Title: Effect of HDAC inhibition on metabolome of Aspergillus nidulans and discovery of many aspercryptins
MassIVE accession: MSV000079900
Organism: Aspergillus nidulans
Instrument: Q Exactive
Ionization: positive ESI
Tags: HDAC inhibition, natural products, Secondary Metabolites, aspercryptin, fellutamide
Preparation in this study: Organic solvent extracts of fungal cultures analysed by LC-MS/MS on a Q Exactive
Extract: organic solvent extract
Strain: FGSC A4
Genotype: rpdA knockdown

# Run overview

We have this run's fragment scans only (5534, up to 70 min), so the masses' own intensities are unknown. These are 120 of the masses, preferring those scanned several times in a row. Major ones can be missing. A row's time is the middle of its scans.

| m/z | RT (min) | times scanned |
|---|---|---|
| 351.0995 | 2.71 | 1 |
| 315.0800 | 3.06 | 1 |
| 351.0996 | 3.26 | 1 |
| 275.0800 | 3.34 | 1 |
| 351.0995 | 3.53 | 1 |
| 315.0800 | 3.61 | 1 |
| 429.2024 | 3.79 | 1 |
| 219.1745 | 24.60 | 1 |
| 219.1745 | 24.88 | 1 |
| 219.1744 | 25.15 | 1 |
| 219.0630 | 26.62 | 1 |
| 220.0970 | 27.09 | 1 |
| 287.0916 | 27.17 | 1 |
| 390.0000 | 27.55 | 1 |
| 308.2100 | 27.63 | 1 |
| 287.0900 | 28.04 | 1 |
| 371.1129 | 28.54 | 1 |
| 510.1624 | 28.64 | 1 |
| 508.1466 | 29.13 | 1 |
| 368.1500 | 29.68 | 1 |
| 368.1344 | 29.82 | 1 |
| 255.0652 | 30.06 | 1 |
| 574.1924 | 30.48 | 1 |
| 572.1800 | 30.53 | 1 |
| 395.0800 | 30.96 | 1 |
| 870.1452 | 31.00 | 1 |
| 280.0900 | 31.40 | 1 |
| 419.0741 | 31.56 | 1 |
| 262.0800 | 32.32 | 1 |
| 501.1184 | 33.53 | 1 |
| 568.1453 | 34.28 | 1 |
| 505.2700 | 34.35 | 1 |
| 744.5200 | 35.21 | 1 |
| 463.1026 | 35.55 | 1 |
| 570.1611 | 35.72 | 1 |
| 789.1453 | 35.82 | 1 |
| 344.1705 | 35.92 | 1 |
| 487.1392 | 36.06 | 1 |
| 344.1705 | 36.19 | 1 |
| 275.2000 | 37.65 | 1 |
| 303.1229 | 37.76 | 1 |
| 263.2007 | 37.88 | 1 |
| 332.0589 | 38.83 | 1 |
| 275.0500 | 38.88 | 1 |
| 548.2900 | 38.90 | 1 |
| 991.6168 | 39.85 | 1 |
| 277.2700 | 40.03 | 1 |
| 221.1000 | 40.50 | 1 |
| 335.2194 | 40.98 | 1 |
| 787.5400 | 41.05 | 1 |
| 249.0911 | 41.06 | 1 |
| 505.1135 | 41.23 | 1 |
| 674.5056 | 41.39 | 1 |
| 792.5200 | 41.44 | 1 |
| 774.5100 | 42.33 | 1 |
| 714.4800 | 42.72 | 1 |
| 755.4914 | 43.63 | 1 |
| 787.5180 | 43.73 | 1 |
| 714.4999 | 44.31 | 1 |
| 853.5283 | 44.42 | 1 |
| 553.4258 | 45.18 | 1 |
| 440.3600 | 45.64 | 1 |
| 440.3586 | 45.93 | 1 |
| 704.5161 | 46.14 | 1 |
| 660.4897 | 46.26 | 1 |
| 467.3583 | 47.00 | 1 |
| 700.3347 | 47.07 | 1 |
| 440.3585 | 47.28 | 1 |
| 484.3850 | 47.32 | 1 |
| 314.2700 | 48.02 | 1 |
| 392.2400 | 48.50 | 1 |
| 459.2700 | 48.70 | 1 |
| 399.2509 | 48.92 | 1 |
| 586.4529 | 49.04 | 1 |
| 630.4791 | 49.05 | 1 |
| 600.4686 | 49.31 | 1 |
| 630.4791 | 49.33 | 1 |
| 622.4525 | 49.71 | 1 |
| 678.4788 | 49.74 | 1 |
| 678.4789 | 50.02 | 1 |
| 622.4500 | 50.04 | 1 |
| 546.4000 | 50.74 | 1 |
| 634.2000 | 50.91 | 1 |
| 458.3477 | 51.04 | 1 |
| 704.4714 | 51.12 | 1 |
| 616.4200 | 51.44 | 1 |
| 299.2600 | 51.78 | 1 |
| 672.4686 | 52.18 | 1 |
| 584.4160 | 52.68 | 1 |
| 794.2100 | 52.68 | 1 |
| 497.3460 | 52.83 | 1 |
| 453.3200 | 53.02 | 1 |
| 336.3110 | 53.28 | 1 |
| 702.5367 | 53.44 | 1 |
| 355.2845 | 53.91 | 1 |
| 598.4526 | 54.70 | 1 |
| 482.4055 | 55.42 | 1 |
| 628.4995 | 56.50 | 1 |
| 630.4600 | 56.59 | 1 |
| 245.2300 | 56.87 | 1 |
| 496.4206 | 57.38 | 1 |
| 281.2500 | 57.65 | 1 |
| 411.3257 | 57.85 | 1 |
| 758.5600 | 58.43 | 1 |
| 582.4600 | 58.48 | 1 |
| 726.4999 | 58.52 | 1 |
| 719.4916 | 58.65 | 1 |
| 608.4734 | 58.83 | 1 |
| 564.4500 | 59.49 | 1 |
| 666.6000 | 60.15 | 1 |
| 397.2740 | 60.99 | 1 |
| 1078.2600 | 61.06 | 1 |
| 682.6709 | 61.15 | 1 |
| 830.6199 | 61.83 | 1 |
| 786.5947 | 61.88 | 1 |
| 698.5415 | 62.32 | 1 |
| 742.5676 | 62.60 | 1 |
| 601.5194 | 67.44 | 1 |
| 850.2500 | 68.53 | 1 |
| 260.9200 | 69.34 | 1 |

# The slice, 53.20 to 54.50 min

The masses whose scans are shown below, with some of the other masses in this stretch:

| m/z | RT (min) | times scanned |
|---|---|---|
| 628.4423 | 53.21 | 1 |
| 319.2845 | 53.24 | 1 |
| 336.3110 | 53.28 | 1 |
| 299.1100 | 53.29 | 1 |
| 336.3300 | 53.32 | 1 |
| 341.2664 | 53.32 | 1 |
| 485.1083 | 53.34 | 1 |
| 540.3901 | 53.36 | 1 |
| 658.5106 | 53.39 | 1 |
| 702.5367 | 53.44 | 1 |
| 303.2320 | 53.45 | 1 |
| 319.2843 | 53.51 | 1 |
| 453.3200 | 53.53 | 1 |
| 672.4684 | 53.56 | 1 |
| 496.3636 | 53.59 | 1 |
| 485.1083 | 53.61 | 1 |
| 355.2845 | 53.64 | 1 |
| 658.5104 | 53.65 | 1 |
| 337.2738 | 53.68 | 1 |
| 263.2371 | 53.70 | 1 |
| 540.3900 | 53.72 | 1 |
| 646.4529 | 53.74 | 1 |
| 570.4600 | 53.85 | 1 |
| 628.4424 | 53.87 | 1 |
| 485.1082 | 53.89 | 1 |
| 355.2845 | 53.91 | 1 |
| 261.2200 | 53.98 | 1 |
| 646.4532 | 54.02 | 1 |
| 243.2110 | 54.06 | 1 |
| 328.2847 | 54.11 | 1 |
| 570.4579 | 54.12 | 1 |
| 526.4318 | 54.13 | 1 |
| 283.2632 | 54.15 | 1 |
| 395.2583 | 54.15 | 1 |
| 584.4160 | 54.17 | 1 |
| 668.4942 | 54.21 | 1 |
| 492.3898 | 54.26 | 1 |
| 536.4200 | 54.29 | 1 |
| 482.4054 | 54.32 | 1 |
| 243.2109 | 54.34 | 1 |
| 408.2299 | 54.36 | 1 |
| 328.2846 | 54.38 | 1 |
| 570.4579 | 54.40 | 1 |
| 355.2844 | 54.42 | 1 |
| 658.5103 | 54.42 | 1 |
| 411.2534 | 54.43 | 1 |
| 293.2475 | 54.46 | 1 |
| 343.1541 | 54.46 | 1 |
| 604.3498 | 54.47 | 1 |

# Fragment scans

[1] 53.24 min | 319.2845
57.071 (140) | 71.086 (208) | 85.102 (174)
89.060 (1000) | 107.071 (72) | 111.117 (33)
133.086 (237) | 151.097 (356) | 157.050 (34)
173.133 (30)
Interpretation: C18H38O4, seen as [M+H]+. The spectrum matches Triethylene Glycol Monododecyl Ether, CCCCCCCCCCCCOCCOCCOCCO (MSI level 2). Branching and double-bond position are not determined by this spectrum.
Assigned peaks: 151.097 C6H15O4+; 107.071 C4H11O3+; 85.102 C6H13+; 71.086 C5H11+; 57.071 C4H9+

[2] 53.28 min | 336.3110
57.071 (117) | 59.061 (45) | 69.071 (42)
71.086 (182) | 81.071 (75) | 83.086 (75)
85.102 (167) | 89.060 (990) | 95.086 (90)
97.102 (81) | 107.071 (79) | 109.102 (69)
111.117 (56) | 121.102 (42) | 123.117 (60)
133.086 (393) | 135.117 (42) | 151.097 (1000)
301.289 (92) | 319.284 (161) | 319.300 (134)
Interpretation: Comes out with scan 1, and the two masses fit one molecule, C18H38O4, as [M+H]+ there and [M+NH4]+ here. [M+NH4]+ of C18H38O4; probably Triethylene Glycol Monododecyl Ether, CCCCCCCCCCCCOCCOCCOCCO or a near isomer. (p = 0.77). Likely class: Organooxygen compounds.
Assigned peaks: 319.284 C18H39O4+; 151.097 C6H15O4+; 135.117 C10H15+; 123.117 C9H15+; 121.102 C9H13+; 111.117 C8H15+; 109.102 C8H13+; 107.071 C4H11O3+; 97.102 C7H13+; 95.086 C7H11+; 85.102 C6H13+; 83.086 C6H11+; 81.071 C6H9+; 71.086 C5H11+; 69.071 C5H9+; 57.071 C4H9+

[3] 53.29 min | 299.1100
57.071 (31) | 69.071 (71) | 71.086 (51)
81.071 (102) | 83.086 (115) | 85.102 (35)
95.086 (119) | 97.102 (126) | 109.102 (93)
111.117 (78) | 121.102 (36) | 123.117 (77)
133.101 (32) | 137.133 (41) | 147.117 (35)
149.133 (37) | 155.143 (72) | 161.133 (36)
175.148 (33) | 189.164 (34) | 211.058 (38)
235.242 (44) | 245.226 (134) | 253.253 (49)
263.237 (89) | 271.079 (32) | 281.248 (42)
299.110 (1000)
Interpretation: Best ion formula, uncertain: C12H20NaO7+. (p = 0.78).
Assigned peaks: 299.110 C12H20NaO7+ (precursor); 271.079 C10H16NaO7+; 211.058 C8H12NaO5+; 147.117 C11H15+; 137.133 C10H17+; 133.101 C10H13+; 123.117 C9H15+; 121.102 C9H13+; 111.117 C8H15+; 109.102 C8H13+; 97.102 C7H13+; 95.086 C7H11+; 85.102 C6H13+; 83.086 C6H11+; 81.071 C6H9+; 71.086 C5H11+; 69.071 C5H9+; 57.071 C4H9+

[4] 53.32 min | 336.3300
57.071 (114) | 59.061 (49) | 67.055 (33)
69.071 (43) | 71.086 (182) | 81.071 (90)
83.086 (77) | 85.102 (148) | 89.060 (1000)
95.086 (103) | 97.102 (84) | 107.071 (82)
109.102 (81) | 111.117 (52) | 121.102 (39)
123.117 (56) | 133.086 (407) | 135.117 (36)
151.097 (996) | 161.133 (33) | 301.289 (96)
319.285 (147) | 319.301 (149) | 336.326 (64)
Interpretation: Fragments with one fitting formula: 123.117 C9H15+, 111.117 C8H15+, 109.102 C8H13+, 107.071 C4H11O3+, 97.102 C7H13+, 95.086 C7H11+, 89.060 C4H9O2+, 85.102 C6H13+, 83.086 C6H11+, 81.071 C6H9+, 71.086 C5H11+, 57.071 C4H9+.

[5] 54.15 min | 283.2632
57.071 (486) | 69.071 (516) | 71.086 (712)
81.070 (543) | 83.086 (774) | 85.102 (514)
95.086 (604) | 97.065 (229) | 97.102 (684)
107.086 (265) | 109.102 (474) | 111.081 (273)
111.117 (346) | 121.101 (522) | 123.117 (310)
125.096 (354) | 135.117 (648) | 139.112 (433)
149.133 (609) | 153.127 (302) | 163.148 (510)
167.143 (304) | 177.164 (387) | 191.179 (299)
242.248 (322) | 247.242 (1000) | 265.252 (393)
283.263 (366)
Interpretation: Ion formula C18H35O2+; adduct and structure open. (p = 1.00).
Assigned peaks: 283.263 C18H35O2+ (precursor); 265.252 C18H33O+; 247.242 C18H31+; 167.143 C11H19O+; 153.127 C10H17O+; 149.133 C11H17+; 139.112 C9H15O+; 135.117 C10H15+; 125.096 C8H13O+; 123.117 C9H15+; 121.101 C9H13+; 111.117 C8H15+; 111.081 C7H11O+; 109.102 C8H13+; 107.086 C8H11+; 97.102 C7H13+; 97.065 C6H9O+; 95.086 C7H11+; 85.102 C6H13+; 83.086 C6H11+; 81.070 C6H9+; 71.086 C5H11+; 69.071 C5H9+; 57.071 C4H9+

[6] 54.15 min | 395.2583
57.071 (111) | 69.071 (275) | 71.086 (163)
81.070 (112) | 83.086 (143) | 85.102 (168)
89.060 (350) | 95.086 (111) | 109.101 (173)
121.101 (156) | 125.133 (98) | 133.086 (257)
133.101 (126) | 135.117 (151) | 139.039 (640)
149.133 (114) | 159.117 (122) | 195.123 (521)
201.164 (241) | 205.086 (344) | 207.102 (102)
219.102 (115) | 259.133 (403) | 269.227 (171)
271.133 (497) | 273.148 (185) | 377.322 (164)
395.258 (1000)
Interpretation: Best ion formula, uncertain: C26H35O3+. (p = 0.65).
Assigned peaks: 395.258 C26H35O3+ (precursor); 273.148 C17H21O3+; 271.133 C17H19O3+; 269.227 C20H29+; 259.133 C16H19O3+; 219.102 C13H15O3+; 207.102 C12H15O3+; 205.086 C12H13O3+; 201.164 C15H21+; 159.117 C12H15+; 149.133 C11H17+; 139.039 C7H7O3+; 135.117 C10H15+; 133.101 C10H13+; 125.133 C9H17+; 121.101 C9H13+; 109.101 C8H13+; 95.086 C7H11+; 85.102 C6H13+; 83.086 C6H11+; 81.070 C6H9+; 71.086 C5H11+; 69.071 C5H9+; 57.071 C4H9+

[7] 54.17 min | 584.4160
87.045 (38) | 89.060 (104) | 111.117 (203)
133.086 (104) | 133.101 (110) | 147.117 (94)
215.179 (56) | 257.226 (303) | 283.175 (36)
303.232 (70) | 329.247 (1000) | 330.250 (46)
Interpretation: Best ion formula, uncertain: C32H58NO8+. Much of the strong signal is not assigned to this ion.

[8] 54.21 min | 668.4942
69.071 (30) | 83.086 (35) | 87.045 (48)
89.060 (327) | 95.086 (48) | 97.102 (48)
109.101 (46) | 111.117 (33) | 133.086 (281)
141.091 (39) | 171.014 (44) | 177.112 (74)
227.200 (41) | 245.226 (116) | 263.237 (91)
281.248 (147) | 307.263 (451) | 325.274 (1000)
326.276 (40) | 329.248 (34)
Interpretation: Likely formula C34H66O11 ([M+NH4]+, ion C34H70NO11+). (p = 0.89).
Assigned peaks: 325.274 C20H37O3+; 307.263 C20H35O2+; 281.248 C18H33O2+; 263.237 C18H31O+; 245.226 C18H29+; 227.200 C14H27O2+; 177.112 C8H17O4+; 133.086 C6H13O3+; 109.101 C8H13+; 97.102 C7H13+; 95.086 C7H11+; 89.060 C4H9O2+; 87.045 C4H7O2+

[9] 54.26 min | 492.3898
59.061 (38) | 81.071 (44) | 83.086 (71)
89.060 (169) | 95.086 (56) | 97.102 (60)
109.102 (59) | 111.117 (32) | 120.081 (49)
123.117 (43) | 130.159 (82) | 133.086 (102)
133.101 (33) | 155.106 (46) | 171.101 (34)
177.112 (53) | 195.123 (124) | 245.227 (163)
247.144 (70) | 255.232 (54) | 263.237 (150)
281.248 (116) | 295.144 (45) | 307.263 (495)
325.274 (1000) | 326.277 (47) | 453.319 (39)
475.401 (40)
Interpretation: Likely formula C26H50O7 ([M+NH4]+, ion C26H54NO7+). Much of the strong signal is not assigned to this ion.

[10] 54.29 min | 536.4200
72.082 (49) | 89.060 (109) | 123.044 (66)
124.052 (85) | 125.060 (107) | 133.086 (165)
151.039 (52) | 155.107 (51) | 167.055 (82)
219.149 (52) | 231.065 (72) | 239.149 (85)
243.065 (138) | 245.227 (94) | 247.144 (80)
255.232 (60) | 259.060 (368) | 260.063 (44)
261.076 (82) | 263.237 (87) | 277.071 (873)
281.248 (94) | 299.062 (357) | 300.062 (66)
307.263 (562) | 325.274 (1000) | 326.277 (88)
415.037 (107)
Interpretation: Fragments with one fitting formula: 125.060 C7H9O2+, 123.044 C7H7O2+, 89.060 C4H9O2+.

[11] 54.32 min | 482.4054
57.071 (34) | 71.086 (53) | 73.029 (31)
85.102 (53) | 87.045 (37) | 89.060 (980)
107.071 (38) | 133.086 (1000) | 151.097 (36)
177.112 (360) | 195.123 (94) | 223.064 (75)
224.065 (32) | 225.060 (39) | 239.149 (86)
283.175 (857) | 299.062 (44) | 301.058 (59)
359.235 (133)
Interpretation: Likely formula C25H52O7 ([M+NH4]+, ion C25H56NO7+). (p = 0.90).
Structure candidates for C25H52O7 [M+NH4]+, most likely first: CCCCCCCCCCCCCOCCOCCOCCOCCOCCOCCO (0.28); CCCCCCCCCCCC(C)OCCOCCOCCOCCOCCOCCO (in silico) (0.06); other (0.66)
Assigned peaks: 283.175 C12H27O7+; 239.149 C10H23O6+; 195.123 C8H19O5+; 85.102 C6H13+; 71.086 C5H11+

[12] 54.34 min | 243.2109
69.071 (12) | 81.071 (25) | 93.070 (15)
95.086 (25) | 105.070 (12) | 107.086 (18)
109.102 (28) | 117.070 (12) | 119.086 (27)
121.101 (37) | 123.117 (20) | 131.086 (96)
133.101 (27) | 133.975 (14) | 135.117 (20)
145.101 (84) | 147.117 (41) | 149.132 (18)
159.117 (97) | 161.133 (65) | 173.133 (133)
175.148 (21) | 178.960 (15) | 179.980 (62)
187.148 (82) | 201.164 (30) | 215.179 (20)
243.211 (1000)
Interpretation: Ion formula C18H27+; adduct and structure open. (p = 1.00).
Structure candidates for C18H28O [M+H-H2O]+, most likely first: CCC=CCC=CCC=CC=CC(O)CC=CCC (in silico) (0.04); CCC=CCC=CC=CC(O)CC=CCC=CCC (in silico) (0.03); CCC=CCC=CCC=CCC=CC=CC(O)CC (in silico) (0.03); other (0.90)
Assigned peaks: 243.211 C18H27+ (precursor); 215.179 C16H23+; 201.164 C15H21+; 187.148 C14H19+; 175.148 C13H19+; 173.133 C13H17+; 161.133 C12H17+; 159.117 C12H15+; 149.132 C11H17+; 147.117 C11H15+; 145.101 C11H13+; 135.117 C10H15+; 133.101 C10H13+; 131.086 C10H11+; 123.117 C9H15+; 121.101 C9H13+; 119.086 C9H11+; 117.070 C9H9+; 109.102 C8H13+; 107.086 C8H11+; 105.070 C8H9+; 95.086 C7H11+; 93.070 C7H9+; 81.071 C6H9+; 69.071 C5H9+

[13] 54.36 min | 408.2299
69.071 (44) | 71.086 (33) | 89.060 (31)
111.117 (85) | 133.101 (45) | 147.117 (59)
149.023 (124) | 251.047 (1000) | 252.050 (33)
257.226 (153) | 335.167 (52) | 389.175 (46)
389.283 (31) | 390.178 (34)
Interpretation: Fragments with one fitting formula: 147.117 C11H15+, 111.117 C8H15+. Tentative formulas, best first: C22H35NO4P+ 0.22.

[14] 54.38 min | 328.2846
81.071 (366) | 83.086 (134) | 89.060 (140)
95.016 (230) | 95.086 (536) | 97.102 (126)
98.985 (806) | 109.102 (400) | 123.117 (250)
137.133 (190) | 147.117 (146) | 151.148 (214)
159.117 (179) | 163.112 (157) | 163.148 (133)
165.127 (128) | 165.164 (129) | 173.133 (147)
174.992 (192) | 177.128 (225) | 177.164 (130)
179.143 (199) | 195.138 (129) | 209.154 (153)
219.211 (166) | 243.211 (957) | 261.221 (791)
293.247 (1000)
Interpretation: Likely formula C19H34O3 ([M+NH4]+, ion C19H38NO3+). (p = 0.94). Likely class: Fatty Acyls.
Assigned peaks: 293.247 C19H33O2+; 261.221 C18H29O+; 243.211 C18H27+; 219.211 C16H27+; 179.143 C12H19O+; 177.164 C13H21+; 177.128 C12H17O+; 173.133 C13H17+; 165.164 C12H21+; 165.127 C11H17O+; 163.148 C12H19+; 163.112 C11H15O+; 159.117 C12H15+; 151.148 C11H19+; 147.117 C11H15+; 137.133 C10H17+; 123.117 C9H15+; 109.102 C8H13+; 97.102 C7H13+; 95.086 C7H11+; 83.086 C6H11+; 81.071 C6H9+

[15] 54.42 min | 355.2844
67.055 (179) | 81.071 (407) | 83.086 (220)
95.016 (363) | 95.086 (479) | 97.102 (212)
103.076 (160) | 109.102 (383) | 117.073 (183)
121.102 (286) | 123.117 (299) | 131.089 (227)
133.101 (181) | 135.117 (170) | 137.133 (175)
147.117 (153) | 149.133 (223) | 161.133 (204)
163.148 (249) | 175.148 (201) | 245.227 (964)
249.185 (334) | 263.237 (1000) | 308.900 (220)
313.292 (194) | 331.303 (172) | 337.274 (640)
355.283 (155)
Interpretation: [M+H]+ of C21H38O4. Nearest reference: MG 18:2; the fit is partial. (monoacylglycerol).
Assigned peaks: 355.283 C21H39O4+ (precursor); 337.274 C21H37O3+; 263.237 C18H31O+; 245.227 C18H29+; 175.148 C13H19+; 163.148 C12H19+; 161.133 C12H17+; 149.133 C11H17+; 147.117 C11H15+; 137.133 C10H17+; 135.117 C10H15+; 133.101 C10H13+; 123.117 C9H15+; 121.102 C9H13+; 109.102 C8H13+; 97.102 C7H13+; 95.086 C7H11+; 83.086 C6H11+; 81.071 C6H9+

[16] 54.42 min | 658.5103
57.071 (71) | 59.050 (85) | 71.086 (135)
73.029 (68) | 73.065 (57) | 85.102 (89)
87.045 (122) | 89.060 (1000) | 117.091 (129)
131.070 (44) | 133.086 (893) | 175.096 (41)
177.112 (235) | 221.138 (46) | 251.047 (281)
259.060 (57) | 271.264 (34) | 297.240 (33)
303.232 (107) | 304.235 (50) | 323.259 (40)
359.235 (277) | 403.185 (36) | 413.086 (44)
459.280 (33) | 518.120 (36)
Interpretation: [M+NH4]+ of C33H68O11; a weak lead is C13-Alcohol-10-ethoxylate, CCCCCCCCCCCCCOCCOCCOCCOCCOCCOCCOCCOCCOCCOCCO or something close to it. (p = 0.52). Likely class: Organooxygen compounds.
Structure candidates for C33H68O11 [M+NH4]+, most likely first: C13-Alcohol-10-ethoxylate, CCCCCCCCCCCCCOCCOCCOCCOCCOCCOCCOCCOCCOCCOCCO (0.38); CC(C)CCCCCCCCCCOCCOCCOCCOCCOCCOCCOCCOCCOCCOCCO (0.04); other (0.58)
Assigned peaks: 303.232 C20H31O2+; 221.138 C10H21O5+; 177.112 C8H17O4+; 175.096 C8H15O4+; 133.086 C6H13O3+; 131.070 C6H11O3+; 117.091 C6H13O2+; 89.060 C4H9O2+; 87.045 C4H7O2+; 85.102 C6H13+; 73.065 C4H9O+; 73.029 C3H5O2+; 71.086 C5H11+; 59.050 C3H7O+; 57.071 C4H9+

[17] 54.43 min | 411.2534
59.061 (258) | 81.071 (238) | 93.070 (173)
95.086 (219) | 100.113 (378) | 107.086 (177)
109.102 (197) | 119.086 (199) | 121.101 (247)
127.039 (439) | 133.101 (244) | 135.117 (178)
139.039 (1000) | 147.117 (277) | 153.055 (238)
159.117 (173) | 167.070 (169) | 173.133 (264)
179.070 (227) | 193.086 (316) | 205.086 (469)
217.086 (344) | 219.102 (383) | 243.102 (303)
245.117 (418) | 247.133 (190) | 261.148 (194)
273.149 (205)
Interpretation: Likely metal adduct ion. (p = 0.54)

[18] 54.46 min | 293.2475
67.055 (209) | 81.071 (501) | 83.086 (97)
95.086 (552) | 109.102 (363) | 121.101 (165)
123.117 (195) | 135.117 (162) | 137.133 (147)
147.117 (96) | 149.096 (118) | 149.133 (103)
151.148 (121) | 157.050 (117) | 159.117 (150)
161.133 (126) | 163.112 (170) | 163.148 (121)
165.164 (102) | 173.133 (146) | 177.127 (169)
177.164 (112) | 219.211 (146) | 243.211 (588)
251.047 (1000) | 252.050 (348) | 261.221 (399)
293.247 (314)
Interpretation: Ion formula C19H33O2+; adduct and structure open. (p = 1.00).
Assigned peaks: 293.247 C19H33O2+ (precursor); 261.221 C18H29O+; 243.211 C18H27+; 219.211 C16H27+; 177.164 C13H21+; 177.127 C12H17O+; 165.164 C12H21+; 163.148 C12H19+; 163.112 C11H15O+; 161.133 C12H17+; 159.117 C12H15+; 151.148 C11H19+; 149.133 C11H17+; 149.096 C10H13O+; 147.117 C11H15+; 137.133 C10H17+; 135.117 C10H15+; 123.117 C9H15+; 121.101 C9H13+; 109.102 C8H13+; 95.086 C7H11+; 83.086 C6H11+; 81.071 C6H9+; 67.055 C5H7+

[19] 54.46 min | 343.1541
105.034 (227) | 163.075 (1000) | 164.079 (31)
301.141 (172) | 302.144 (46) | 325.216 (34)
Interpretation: Tentatively Di(propylene glycol) dibenzoate, CC(COCC(C)OC(=O)c1ccccc1)OC(=O)c1ccccc1 (C20H22O5, [M+H]+). (p = 0.53).
Structure candidates for C20H22O5 [M+H]+, most likely first: Di(propylene glycol) dibenzoate, CC(COCC(C)OC(=O)c1ccccc1)OC(=O)c1ccccc1 (0.53); 2-(2-benzoyloxypropoxy)propyl benzoate, CC(COC(=O)c1ccccc1)OCC(C)OC(=O)c1ccccc1 (0.09); 3-(3-benzoyloxypropoxy)propyl benzoate, O=C(OCCCOCCCOC(=O)c1ccccc1)c1ccccc1 (0.08); 2-(1-benzoyloxypropan-2-yloxy)propyl benzoate, CC(COC(=O)c1ccccc1)OC(C)COC(=O)c1ccccc1 (0.08); other (0.22)
Assigned peaks: 163.075 C10H11O2+; 105.034 C7H5O+

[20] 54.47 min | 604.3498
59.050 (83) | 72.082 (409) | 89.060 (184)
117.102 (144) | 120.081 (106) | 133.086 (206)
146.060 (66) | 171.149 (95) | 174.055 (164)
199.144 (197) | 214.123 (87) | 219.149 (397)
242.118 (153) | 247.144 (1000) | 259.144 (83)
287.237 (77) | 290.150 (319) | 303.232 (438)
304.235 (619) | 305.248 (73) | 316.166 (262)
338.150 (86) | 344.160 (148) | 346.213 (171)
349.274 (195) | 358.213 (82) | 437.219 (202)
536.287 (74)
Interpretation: [M+H]+ of C34H45N5O5; a weak lead is Nidulanin A, C=CC(C)(C)Nc1ccccc1C(=O)CC1NC(=O)C(C(C)C)NC(=O)C(C(C)C)NC(=O)C(Cc2ccccc2)NC1=O or something close to it. (p = 0.51). Likely class: Carboxylic acids and derivatives.
Structure candidates for C34H45N5O5 [M+H]+, most likely first: Nidulanin A, C=CC(C)(C)Nc1ccccc1C(=O)CC1NC(=O)C(C(C)C)NC(=O)C(C(C)C)NC(=O)C(Cc2ccccc2)NC1=O (0.39); C=CC(C)(C)Nc1ccccc1C(=O)CC1NC(=O)C(Cc2ccccc2)NC(=O)C(C(C)C)NC(=O)C(C(C)C)NC1=O (0.16); other (0.45)
Assigned peaks: 536.287 C29H38N5O5+; 437.219 C24H29N4O4+; 358.213 C20H28N3O3+; 346.213 C19H28N3O3+; 338.150 C19H20N3O3+; 316.166 C17H22N3O3+; 305.248 C20H33O2+; 304.235 C13H30N5O3+; 303.232 C20H31O2+; 290.150 C15H20N3O3+; 287.237 C20H31O+; 259.144 C15H19N2O2+; 247.144 C14H19N2O2+; 242.118 C15H16NO2+; 219.149 C13H19N2O+; 214.123 C14H16NO+; 199.144 C10H19N2O2+; 174.055 C10H8NO2+; 171.149 C9H19N2O+; 146.060 C9H8NO+; 120.081 C8H10N+; 117.102 C5H13N2O+; 72.082 C4H10N+; 59.050 C3H7O+

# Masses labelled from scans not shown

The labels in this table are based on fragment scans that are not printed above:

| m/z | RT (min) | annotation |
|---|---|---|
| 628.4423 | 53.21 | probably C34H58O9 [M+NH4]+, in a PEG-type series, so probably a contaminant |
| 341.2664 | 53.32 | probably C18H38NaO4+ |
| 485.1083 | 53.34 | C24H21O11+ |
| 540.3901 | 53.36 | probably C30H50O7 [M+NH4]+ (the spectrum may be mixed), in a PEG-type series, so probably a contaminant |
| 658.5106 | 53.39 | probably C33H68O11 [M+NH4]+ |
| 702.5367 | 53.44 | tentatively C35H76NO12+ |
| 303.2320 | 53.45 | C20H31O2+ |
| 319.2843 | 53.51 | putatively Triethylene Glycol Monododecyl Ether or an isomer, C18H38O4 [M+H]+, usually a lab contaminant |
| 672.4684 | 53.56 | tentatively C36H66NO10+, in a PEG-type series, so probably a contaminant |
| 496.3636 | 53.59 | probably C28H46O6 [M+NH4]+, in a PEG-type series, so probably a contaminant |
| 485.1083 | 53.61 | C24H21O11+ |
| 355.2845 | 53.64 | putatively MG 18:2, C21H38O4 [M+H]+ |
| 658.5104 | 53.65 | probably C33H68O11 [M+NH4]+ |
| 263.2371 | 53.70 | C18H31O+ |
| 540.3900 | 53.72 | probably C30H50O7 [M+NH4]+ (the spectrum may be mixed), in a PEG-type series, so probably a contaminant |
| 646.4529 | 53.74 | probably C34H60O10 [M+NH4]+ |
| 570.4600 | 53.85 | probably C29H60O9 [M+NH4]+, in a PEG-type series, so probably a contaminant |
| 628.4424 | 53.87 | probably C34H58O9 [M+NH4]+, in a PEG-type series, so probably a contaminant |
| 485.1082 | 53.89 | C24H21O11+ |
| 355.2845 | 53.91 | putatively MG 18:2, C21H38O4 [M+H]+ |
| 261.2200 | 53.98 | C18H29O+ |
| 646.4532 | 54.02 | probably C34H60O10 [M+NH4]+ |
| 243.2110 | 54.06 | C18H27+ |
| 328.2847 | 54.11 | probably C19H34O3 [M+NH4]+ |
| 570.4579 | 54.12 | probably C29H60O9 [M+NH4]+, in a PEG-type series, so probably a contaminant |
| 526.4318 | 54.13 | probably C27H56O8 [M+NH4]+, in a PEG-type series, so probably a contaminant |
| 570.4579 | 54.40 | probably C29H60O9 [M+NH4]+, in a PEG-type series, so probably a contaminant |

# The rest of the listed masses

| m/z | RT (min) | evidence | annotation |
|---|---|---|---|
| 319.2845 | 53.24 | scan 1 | putatively Triethylene Glycol Monododecyl Ether or an isomer, C18H38O4 [M+H]+, usually a lab contaminant |
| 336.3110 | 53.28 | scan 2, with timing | probably [M+NH4]+ of the molecule that gives 319.2845 (putatively Triethylene Glycol Monododecyl Ether or an isomer), usually a lab contaminant |
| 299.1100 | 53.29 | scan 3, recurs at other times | tentatively C12H20NaO7+ (perhaps background, or a peak's tail) |
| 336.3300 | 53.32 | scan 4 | no label |
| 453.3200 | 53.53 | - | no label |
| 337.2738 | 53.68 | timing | probably [M+H-H2O]+ of the molecule that gives 355.2845 (putatively MG 18:2) |
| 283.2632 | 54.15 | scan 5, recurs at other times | C18H35O2+ (perhaps background, or a peak's tail) |
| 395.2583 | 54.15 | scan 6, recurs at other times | tentatively C26H35O3+ (perhaps background, or a peak's tail) |
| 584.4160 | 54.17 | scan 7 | tentatively C32H58NO8+ (the spectrum may be mixed), in a PEG-type series, so probably a contaminant |
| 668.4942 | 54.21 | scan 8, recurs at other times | probably C34H66O11 [M+NH4]+ (perhaps background, or a peak's tail) |
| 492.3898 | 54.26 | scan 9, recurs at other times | probably C26H50O7 [M+NH4]+ (the spectrum may be mixed) (perhaps background, or a peak's tail) |
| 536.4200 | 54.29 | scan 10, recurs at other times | no label (perhaps background, or a peak's tail) |
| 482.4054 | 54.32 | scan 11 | probably C25H52O7 [M+NH4]+, in a PEG-type series, so probably a contaminant |
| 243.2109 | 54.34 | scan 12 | C18H27+ |
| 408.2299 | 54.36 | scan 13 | no label |
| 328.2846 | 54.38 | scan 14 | probably C19H34O3 [M+NH4]+ |
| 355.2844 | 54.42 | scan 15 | tentatively MG 18:2 or an isomer, C21H38O4 [M+H]+ |
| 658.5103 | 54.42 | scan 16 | tentatively C13-Alcohol-10-ethoxylate or an isomer, C33H68O11 [M+NH4]+, usually a lab contaminant |
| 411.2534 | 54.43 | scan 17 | probably a metal adduct ion |
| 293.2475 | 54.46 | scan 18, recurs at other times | C19H33O2+ (perhaps background, or a peak's tail) |
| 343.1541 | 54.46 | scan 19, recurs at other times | tentatively Di(propylene glycol) dibenzoate, C20H22O5 [M+H]+, usually a lab contaminant (perhaps background, or a peak's tail) |
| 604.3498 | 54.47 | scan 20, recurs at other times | tentatively Nidulanin A or an isomer, C34H45N5O5 [M+H]+ (perhaps background, or a peak's tail) |

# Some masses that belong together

- At 53.24 min, 2 masses probably come from one molecule, putatively Triethylene Glycol Monododecyl Ether or an isomer (C18H38O4), usually a lab contaminant: 319.2845 [M+H]+ and 336.3110 [M+NH4]+.
- At 53.64 min, 2 masses probably come from one molecule, putatively MG 18:2 (C21H38O4): 355.2845 [M+H]+ and 337.2738 [M+H-H2O]+.